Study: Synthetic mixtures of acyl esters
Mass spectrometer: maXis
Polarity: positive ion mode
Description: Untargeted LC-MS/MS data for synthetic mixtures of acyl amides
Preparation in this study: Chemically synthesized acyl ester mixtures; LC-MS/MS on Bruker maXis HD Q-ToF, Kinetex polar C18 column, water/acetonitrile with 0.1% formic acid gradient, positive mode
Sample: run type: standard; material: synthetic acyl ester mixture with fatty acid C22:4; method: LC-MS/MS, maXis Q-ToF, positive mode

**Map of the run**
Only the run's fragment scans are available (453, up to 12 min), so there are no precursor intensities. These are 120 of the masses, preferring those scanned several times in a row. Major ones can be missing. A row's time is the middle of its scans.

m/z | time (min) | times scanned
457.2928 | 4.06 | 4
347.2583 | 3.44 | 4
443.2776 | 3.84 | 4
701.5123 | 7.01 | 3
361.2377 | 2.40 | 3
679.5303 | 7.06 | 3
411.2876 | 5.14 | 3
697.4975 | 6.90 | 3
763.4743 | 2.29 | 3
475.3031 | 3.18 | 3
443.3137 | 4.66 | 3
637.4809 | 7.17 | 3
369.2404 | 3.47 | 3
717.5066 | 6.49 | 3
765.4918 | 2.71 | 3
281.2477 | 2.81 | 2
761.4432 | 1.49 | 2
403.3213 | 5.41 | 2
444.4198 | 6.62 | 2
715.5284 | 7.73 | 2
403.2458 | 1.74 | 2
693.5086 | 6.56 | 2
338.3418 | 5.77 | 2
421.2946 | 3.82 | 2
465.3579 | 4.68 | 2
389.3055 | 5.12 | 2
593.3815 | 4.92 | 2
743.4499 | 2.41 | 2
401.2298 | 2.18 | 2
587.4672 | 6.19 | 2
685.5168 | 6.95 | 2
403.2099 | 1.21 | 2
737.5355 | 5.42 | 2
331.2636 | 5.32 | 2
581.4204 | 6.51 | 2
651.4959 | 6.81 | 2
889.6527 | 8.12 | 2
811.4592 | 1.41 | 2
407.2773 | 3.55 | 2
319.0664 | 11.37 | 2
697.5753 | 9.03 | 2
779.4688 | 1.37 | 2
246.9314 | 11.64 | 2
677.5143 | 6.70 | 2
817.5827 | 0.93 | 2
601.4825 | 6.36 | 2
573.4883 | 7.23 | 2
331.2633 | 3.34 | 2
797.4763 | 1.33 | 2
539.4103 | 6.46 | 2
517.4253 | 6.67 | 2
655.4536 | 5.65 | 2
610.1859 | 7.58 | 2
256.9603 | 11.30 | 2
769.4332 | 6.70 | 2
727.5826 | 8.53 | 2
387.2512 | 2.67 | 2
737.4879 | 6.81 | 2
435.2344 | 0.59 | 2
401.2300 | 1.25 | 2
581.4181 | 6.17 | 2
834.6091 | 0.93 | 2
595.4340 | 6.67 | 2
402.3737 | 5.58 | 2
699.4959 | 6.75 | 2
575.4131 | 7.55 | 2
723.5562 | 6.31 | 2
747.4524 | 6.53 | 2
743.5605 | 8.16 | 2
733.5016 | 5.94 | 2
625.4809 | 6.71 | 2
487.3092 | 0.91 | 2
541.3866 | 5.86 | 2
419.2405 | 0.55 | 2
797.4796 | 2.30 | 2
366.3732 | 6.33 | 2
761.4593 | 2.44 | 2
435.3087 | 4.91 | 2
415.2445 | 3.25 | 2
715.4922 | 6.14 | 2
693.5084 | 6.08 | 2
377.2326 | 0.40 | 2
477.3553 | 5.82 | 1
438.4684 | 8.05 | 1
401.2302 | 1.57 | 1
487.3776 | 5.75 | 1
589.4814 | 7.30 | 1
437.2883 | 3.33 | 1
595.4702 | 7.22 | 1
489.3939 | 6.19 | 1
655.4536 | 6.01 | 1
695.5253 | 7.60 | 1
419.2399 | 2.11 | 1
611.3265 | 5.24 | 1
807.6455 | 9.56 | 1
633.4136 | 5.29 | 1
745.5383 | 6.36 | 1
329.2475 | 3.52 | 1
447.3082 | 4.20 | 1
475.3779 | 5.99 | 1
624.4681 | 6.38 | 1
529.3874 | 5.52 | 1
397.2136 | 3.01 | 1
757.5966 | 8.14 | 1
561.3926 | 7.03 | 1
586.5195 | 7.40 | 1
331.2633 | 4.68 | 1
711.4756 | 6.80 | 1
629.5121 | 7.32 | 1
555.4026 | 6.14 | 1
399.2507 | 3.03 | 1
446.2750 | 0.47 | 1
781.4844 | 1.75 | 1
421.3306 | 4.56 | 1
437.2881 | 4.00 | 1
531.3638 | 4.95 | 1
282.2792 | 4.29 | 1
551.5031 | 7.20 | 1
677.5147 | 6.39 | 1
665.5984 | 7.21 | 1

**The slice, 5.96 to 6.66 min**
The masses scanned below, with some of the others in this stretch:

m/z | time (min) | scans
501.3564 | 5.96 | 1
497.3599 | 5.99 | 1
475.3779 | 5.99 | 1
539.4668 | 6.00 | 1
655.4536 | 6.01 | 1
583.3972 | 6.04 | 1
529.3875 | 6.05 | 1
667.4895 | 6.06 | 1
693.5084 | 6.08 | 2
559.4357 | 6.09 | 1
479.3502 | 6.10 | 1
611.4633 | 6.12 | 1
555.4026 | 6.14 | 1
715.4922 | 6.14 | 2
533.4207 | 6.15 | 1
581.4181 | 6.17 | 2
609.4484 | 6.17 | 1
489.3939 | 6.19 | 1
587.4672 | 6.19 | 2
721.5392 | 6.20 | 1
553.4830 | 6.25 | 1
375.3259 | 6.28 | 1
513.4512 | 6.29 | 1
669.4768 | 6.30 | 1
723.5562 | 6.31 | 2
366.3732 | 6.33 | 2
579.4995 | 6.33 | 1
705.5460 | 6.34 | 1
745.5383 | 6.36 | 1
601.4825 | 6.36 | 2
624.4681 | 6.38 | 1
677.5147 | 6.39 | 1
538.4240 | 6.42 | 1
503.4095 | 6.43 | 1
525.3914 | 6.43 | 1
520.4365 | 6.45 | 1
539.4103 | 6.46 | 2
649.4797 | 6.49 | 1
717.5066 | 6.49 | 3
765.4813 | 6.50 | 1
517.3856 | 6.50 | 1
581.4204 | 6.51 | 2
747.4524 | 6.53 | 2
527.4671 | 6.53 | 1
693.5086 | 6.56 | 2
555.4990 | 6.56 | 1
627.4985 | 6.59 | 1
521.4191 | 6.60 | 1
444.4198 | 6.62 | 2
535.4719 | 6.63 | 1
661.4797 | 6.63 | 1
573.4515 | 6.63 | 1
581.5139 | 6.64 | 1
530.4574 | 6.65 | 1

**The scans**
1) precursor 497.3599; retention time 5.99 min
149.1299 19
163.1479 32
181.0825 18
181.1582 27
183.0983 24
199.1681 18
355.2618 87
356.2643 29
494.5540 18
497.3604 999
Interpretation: Ion formula probably C30H50NaO4+. (p = 0.55).
Fragment ions:
- 497.3604 C30H50NaO4+ (precursor)
- 355.2618 C24H35O2+
- 199.1681 C12H23O2+
- 183.0983 C8H16NaO3+
- 181.1582 C12H21O+
- 181.0825 C8H14NaO3+
- 163.1479 C12H19+

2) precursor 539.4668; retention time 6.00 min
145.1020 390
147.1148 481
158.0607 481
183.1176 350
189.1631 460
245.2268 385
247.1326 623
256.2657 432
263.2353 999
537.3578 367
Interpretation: Ion formula probably C33H63O5+.

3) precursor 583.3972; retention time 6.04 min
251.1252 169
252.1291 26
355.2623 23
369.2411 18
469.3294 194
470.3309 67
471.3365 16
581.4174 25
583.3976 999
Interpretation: Ion formula probably C34H56NaO6+. (p = 0.71).
Fragment ions:
- 583.3976 C34H56NaO6+ (precursor)
- 469.3294 C30H45O4+
- 369.2411 C24H33O3+
- 355.2623 C24H35O2+
- 251.1252 C12H20NaO4+

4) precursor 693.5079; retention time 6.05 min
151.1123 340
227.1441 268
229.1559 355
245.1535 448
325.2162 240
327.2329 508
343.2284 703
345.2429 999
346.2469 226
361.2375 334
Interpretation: Ion formula probably C42H70NaO6+. This scan alone may not settle the call.

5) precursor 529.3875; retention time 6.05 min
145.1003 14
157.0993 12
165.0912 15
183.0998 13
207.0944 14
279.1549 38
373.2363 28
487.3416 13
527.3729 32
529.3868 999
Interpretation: Ion formula probably C31H54NaO5+. This ion alone may not settle the call.

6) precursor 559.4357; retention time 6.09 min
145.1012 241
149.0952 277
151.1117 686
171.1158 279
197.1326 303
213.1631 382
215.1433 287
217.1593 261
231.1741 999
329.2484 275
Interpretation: Ion formula probably C35H59O5+.
Fragment ions:
- 231.1741 C16H23O+
- 215.1433 C15H19O+
- 213.1631 C16H21+
- 197.1326 C15H17+
- 171.1158 C13H15+
- 151.1117 C10H15O+
- 149.0952 C10H13O+

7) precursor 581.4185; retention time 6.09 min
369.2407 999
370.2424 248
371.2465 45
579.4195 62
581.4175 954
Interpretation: Ion formula probably C35H58NaO5+.
Fragment ions:
- 581.4175 C35H58NaO5+ (precursor)
- 369.2407 C24H33O3+

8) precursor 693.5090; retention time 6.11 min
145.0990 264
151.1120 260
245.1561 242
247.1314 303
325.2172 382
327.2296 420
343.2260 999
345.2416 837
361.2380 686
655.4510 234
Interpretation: Ion formula probably C44H69O6+.

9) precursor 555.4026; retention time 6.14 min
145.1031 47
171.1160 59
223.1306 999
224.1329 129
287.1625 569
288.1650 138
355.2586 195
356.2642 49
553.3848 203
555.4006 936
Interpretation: Ion formula probably C33H56NaO5+. This ion alone may not settle the call.

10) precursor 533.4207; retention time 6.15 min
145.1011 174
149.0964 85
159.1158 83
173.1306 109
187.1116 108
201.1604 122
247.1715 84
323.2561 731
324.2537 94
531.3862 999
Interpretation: Ion formula probably C33H57O5+. This scan alone may not settle the call.

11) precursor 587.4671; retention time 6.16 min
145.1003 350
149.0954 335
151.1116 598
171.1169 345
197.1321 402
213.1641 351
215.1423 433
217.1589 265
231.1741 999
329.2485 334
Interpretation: Ion formula probably C37H63O5+. (p = 0.83).
Fragment ions:
- 231.1741 C16H23O+
- 217.1589 C15H21O+
- 215.1423 C15H19O+
- 213.1641 C16H21+
- 197.1321 C15H17+
- 171.1169 C13H15+
- 151.1116 C10H15O+
- 149.0954 C10H13O+

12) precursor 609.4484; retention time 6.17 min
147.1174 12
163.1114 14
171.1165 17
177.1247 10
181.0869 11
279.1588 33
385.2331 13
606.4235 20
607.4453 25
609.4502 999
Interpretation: The ion is C37H62NaO5+. This ion alone may not settle the call.

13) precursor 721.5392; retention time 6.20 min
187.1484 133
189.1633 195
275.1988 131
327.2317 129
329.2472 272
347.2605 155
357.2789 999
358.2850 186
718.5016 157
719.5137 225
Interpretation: Ion formula probably C46H73O6+. (p = 0.78).
Fragment ions:
- 357.2789 C24H37O2+
- 329.2472 C22H33O2+
- 327.2317 C22H31O2+
- 189.1633 C14H21+
- 187.1484 C14H19+

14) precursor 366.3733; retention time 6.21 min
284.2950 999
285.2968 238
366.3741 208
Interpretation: Tentatively N-cyclohexyloctadecanamide, CCCCCCCCCCCCCCCCCC(=O)NC1CCCCC1 or a related isomer (C24H47NO, [M+H]+). (p = 0.66).
Fragment ions:
- 366.3741 C24H48NO+ (precursor)
- 284.2950 C18H38NO+

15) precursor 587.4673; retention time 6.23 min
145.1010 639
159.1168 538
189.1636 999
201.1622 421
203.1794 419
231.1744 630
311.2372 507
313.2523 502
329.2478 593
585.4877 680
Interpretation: Ion formula probably C37H63O5+.
Fragment ions:
- 329.2478 C22H33O2+
- 313.2523 C22H33O+
- 311.2372 C22H31O+
- 231.1744 C16H23O+
- 203.1794 C15H23+
- 189.1636 C14H21+
- 159.1168 C12H15+

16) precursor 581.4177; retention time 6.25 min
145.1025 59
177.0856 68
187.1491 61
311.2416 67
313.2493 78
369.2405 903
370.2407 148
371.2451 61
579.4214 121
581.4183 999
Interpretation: Ion formula probably C35H58NaO5+. This ion alone may not settle the call. (p = 0.77).
Fragment ions:
- 581.4183 C35H58NaO5+ (precursor)
- 369.2405 C24H33O3+
- 313.2493 C20H34NaO+

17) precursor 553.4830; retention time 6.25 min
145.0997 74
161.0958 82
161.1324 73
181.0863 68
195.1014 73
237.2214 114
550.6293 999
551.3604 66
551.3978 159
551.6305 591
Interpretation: Ion formula probably C34H65O5+. This scan alone may not settle the call. Much of the strong signal is not assigned to this ion.

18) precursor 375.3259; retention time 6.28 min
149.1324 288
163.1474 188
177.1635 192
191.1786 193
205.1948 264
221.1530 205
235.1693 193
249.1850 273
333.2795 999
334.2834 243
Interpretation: Ion formula probably C25H43O2+. (p = 0.87).
Fragment ions:
- 249.1850 C16H25O2+
- 235.1693 C15H23O2+
- 221.1530 C14H21O2+
- 205.1948 C15H25+
- 191.1786 C14H23+
- 177.1635 C13H21+
- 163.1474 C12H19+
- 149.1324 C11H17+

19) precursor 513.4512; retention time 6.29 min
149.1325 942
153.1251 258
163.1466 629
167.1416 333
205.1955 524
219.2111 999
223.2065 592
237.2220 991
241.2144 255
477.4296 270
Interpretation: Ion formula probably C31H61O5+. This scan alone may not settle the call.

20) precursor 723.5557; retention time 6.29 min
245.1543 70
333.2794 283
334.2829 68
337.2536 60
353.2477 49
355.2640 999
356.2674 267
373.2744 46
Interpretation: The ion is C46H75O6+.

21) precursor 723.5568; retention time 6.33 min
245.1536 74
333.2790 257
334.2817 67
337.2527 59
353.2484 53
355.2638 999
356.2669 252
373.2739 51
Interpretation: Lipid *OC1CCC2(C)C(C1)CC(O)C1C2CC(O)C2(C)C(C(C)CCC(=O)O)CCC12 with * = one 22:4 acyl chain (C46H74O6, [M+H]+), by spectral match.
Fragment ions:
- 373.2739 C24H37O3+
- 337.2527 C24H33O+
- 333.2790 C22H37O2+
- 245.1536 C16H21O2+

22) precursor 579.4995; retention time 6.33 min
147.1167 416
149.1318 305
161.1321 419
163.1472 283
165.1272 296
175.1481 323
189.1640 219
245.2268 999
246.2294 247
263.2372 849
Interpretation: Tentatively CCCCCCC(O)CC=CCCCCCCCC(=O)OC(CC=CCCCCCCCC(=O)O)CCCCCC or a related isomer (C36H66O5, [M+H]+). (p = 0.52).
Structure candidates for C36H66O5 [M+H]+, most likely first:
- 10% CCCCCCC(O)CC=CCCCCCCCC(=O)OC(CC=CCCCCCCCC(=O)O)CCCCCC
- 7% CCCCCCC(CC=CCCCCCCCC(=O)O)OC(CC=CCCCCCCCC(=O)O)CCCCCC
- 5% CCCCCC=CCC(CCCCCCCCC(=O)O)OC(CC=CCCCCC)CCCCCCCCC(=O)O
- 4% 10-[(Z)-10-hydroxyoctadec-12-enoyl]oxyoctadec-12-enoic acid, CCCCCC=CCC(O)CCCCCCCCC(=O)OC(CC=CCCCCC)CCCCCCCCC(=O)O
- 3% CCCCCC=CCCC(CCCCCCCC(=O)O)OC(CCC=CCCCCC)CCCCCCCC(=O)O
- 71% none of these
Fragment ions:
- 263.2372 C18H31O+
- 245.2268 C18H29+
- 189.1640 C14H21+
- 175.1481 C13H19+
- 165.1272 C11H17O+
- 163.1472 C12H19+
- 161.1321 C12H17+
- 149.1318 C11H17+

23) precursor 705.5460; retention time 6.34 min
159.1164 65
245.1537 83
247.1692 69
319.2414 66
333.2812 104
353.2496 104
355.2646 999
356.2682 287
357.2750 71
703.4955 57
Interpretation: The ion is C46H73O5+. This ion alone may not settle the call.

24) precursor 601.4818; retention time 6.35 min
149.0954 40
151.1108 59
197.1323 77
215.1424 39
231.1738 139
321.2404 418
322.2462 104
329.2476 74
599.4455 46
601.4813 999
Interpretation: Appears at about the same time as scan 22, and together they fit one molecule, C36H66O5, as [M+H]+ there and [M+Na]+ here. The ion is then C36H66NaO5+.

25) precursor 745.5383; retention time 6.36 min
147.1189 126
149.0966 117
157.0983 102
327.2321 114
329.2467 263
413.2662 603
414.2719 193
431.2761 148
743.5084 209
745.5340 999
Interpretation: Comes out with scan 21, and the two masses fit one molecule, C46H74O6, as [M+H]+ there and [M+Na]+ here. [M+Na]+ of C46H74O6; probably CCCCCC=CCC=CCC=CCC=CCCCCCC(=O)OC1CCC2(C)C(C1)CC(O)C1C2CC(O)C2(C)C(C(C)CCC(=O)O)CCC12 or a near isomer. This ion alone may not settle the call. (p = 0.73).
Fragment ions:
- 745.5340 C46H74NaO6+ (precursor)
- 431.2761 C24H40NaO5+
- 413.2662 C24H38NaO4+
- 329.2467 C22H33O2+
- 327.2321 C22H31O2+
- 149.0966 C10H13O+

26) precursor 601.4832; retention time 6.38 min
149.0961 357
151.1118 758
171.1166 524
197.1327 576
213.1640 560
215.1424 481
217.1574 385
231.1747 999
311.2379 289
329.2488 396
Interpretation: Appears at about the same time as scan 22, and the two masses fit one molecule, C36H66O5, as [M+H]+ there and [M+Na]+ here. From this scan alone: Ion formula probably C38H65O5+. (p = 0.79).
Fragment ions:
- 231.1747 C16H23O+
- 217.1574 C15H21O+
- 215.1424 C15H19O+
- 213.1640 C16H21+
- 197.1327 C15H17+
- 171.1166 C13H15+
- 151.1118 C10H15O+
- 149.0961 C10H13O+

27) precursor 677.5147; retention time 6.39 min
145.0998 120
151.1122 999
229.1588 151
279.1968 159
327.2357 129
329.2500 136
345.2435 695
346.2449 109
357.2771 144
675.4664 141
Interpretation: Ion formula probably C44H69O5+. (p = 0.77).
Fragment ions:
- 357.2771 C24H37O2+
- 229.1588 C16H21O+
- 151.1122 C10H15O+

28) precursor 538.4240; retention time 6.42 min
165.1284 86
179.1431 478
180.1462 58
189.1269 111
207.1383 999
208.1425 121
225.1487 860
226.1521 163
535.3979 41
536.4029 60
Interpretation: Ranked ion formulas (unconfirmed): C28H61NO6P+, score 0.22.

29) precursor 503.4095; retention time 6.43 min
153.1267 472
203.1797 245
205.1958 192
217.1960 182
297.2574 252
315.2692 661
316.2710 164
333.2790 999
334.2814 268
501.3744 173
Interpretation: [M+H]+ of FA 22:4 ester of 3-hydroxydecanoic acid, C32H54O4; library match, given at the level the spectrum supports.
Fragment ions:
- 333.2790 C22H37O2+
- 297.2574 C22H33+
- 203.1797 C15H23+
- 153.1267 C10H17O+

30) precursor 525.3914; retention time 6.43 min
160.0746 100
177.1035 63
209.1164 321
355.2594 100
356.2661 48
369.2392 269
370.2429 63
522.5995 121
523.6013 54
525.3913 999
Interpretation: Comes out with scan 29, and together they fit one molecule, C32H54O4, as [M+H]+ there and [M+Na]+ here. Lipid FA 22:4 ester of 3-hydroxydecanoic acid (C32H54O4, [M+Na]+); chains and positions are not fixed. This ion alone may not settle the call. (p = 0.93).
Fragment ions:
- 525.3913 C32H54NaO4+ (precursor)
- 369.2392 C22H34NaO3+
- 355.2594 C22H36NaO2+
- 209.1164 C12H17O3+

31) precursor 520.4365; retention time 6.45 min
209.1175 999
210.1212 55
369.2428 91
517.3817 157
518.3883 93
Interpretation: Tentatively the lipid FA 22:4 ester of 3-hydroxydecanoic acid (C32H54O4, [M+NH4]+). This ion alone may not settle the call. (p = 0.56).
Fragment ions:
- 209.1175 C12H17O3+

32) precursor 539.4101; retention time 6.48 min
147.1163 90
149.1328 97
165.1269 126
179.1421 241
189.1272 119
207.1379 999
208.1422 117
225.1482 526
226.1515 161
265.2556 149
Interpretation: Fragments with one fitting formula: 165.1269 C11H17O+.

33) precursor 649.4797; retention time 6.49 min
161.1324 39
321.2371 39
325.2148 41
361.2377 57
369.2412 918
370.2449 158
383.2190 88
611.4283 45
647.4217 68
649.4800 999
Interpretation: Ion formula probably C40H66NaO5+. This ion alone may not settle the call. (p = 0.59).
Fragment ions:
- 649.4800 C40H66NaO5+ (precursor)
- 383.2190 C22H32NaO4+
- 369.2412 C24H33O3+
- 361.2377 C22H33O4+
- 325.2148 C22H29O2+
- 161.1324 C12H17+

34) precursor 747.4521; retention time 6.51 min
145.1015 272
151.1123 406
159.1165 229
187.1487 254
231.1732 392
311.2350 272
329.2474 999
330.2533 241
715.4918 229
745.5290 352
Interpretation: Fragments with one fitting formula: 159.1165 C12H15+.

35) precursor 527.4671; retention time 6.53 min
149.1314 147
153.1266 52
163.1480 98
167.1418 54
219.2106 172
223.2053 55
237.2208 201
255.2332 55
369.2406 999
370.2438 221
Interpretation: Ion formula probably C32H63O5+. Much of the strong signal is not assigned to this ion.

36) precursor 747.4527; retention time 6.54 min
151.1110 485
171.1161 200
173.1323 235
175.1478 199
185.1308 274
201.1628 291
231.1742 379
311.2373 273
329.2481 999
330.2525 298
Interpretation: Fragments with one fitting formula: 173.1323 C13H17+, 171.1161 C13H15+, 151.1110 C10H15O+.

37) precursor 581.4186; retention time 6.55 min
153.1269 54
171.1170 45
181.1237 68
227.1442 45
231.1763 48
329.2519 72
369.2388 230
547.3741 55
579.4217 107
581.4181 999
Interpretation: Ion formula probably C35H58NaO5+. This ion alone may not settle the call. (p = 0.69).
Fragment ions:
- 581.4181 C35H58NaO5+ (precursor)
- 369.2388 C22H34NaO3+
- 171.1170 C13H15+
- 153.1269 C10H17O+

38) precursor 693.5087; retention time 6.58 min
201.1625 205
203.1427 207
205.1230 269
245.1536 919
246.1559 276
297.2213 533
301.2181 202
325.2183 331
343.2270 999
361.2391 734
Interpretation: No annotation.

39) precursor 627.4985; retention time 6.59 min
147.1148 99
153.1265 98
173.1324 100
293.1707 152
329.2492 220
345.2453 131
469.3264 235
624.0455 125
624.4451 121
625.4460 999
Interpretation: Ion formula probably C40H67O5+. Much of the strong signal is not assigned to this ion.

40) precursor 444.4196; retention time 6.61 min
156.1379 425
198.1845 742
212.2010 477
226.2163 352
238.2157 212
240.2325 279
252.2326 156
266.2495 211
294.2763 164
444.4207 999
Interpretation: Ion C30H54NO+, likely [M+H]+ of C30H53NO; structure open. (p = 0.72).
Structure candidates for C30H53NO [M+H]+, most likely first:
- 17% CCCCCCNC(=O)CCC(C)C1CCC2C3CCC4CCCCC4(C)C3CCC12C (in silico)
- 3% CCCNC(=O)CCC(C)C1CCC2C3C(C)CC4CC(C)CCC4(C)C3CC(C)C12C
- 80% none of these
Fragment ions:
- 444.4207 C30H54NO+ (precursor)
- 252.2326 C16H30NO+
- 240.2325 C15H30NO+
- 238.2157 C15H28NO+
- 226.2163 C14H28NO+
- 212.2010 C13H26NO+
- 198.1845 C12H24NO+
- 156.1379 C9H18NO+

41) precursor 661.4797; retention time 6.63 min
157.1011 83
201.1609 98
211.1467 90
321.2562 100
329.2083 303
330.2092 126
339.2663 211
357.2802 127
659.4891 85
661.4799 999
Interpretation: Fragments with one fitting formula: 157.1011 C12H13+.

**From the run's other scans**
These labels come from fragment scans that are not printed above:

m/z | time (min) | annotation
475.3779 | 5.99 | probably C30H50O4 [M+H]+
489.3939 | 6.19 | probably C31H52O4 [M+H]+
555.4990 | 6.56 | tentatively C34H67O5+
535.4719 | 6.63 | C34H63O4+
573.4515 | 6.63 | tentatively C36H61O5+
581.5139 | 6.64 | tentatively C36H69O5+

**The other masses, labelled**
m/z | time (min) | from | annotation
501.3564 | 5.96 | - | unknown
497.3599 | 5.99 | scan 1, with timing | probably [M+Na]+ of the molecule that gives 475.3779 (C30H50O4)
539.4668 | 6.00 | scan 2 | tentatively C33H63O5+
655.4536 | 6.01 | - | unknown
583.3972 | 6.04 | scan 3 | tentatively C34H56NaO6+
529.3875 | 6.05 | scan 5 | tentatively C31H54NaO5+
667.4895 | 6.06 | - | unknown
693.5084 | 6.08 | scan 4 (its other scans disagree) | tentatively C42H70NaO6+
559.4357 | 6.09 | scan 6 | tentatively C35H59O5+
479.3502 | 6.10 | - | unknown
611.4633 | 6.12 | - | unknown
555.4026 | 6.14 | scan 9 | tentatively C33H56NaO5+
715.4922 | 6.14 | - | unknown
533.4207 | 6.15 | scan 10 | tentatively C33H57O5+
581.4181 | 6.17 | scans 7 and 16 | tentatively C35H58NaO5+
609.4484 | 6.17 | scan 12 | probably C37H62NaO5+
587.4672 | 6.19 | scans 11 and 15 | tentatively C37H63O5+
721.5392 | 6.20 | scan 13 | tentatively C46H73O6+
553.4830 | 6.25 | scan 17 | tentatively C34H65O5+ (the spectrum may be mixed)
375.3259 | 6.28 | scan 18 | tentatively C25H43O2+
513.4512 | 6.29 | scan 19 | tentatively C31H61O5+
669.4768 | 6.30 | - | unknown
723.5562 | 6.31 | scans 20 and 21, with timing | probably [M+H]+ of the molecule that gives 745.5383 (C46H74O6)
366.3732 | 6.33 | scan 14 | tentatively N-cyclohexyloctadecanamide or an isomer, C24H47NO [M+H]+, usually a lab contaminant
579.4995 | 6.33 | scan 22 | tentatively CCCCCCC(O)CC=CCCCCCCCC(=O)OC(CC=CCCCCCCCC(=O)O)CCCCCC or an isomer, C36H66O5 [M+H]+
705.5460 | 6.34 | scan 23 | probably C46H73O5+
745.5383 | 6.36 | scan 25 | likely CCCCCC=CCC=CCC=CCC=CCCCCCC(=O)OC1CCC2(C)C(C1)CC(O)C1C2CC(O)C2(C)C(C(C)CCC(=O)O)CCC12 or an isomer, C46H74O6 [M+Na]+
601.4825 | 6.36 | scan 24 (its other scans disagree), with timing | probably [M+Na]+ of the molecule that gives 579.4995 (C36H66O5)
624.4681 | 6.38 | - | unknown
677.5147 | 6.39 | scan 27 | tentatively C44H69O5+
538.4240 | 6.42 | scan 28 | unknown
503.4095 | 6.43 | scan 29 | putatively FA 22:4 ester of 3-hydroxydecanoic acid, C32H54O4 [M+H]+
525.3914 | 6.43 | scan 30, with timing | probably [M+Na]+ of the molecule that gives 503.4095 (putatively FA 22:4 ester of 3-hydroxydecanoic acid)
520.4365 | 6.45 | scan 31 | tentatively FA 22:4 ester of 3-hydroxydecanoic acid, C32H54O4 [M+NH4]+
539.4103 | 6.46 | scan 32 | unknown
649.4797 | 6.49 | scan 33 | tentatively C40H66NaO5+
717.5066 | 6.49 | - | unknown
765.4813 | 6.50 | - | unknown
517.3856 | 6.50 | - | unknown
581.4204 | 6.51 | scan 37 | tentatively C35H58NaO5+
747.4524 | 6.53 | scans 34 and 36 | unknown
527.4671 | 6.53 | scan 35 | tentatively C32H63O5+ (the spectrum may be mixed)
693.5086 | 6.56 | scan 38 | unknown
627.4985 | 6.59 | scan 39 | tentatively C40H67O5+ (the spectrum may be mixed)
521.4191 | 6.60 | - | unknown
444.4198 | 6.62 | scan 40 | probably C30H53NO [M+H]+
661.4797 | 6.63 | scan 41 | unknown
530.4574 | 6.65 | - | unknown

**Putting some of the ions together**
- At 5.99 min, 2 masses probably come from one molecule, C30H50O4: 475.3779 [M+H]+ and 497.3599 [M+Na]+.
- At 6.33 min, 2 masses probably come from one molecule, tentatively CCCCCCC(O)CC=CCCCCCCCC(=O)OC(CC=CCCCCCCCC(=O)O)CCCCCC or an isomer (C36H66O5): 579.4995 [M+H]+ and 601.4825 [M+Na]+.
- At 6.36 min, 2 masses probably come from one molecule, likely CCCCCC=CCC=CCC=CCC=CCCCCCC(=O)OC1CCC2(C)C(C1)CC(O)C1C2CC(O)C2(C)C(C(C)CCC(=O)O)CCC12 or an isomer (C46H74O6): 745.5383 [M+Na]+ and 723.5562 [M+H]+.
- At 6.43 min, 2 masses probably come from one molecule, putatively FA 22:4 ester of 3-hydroxydecanoic acid (C32H54O4): 503.4095 [M+H]+ and 525.3914 [M+Na]+.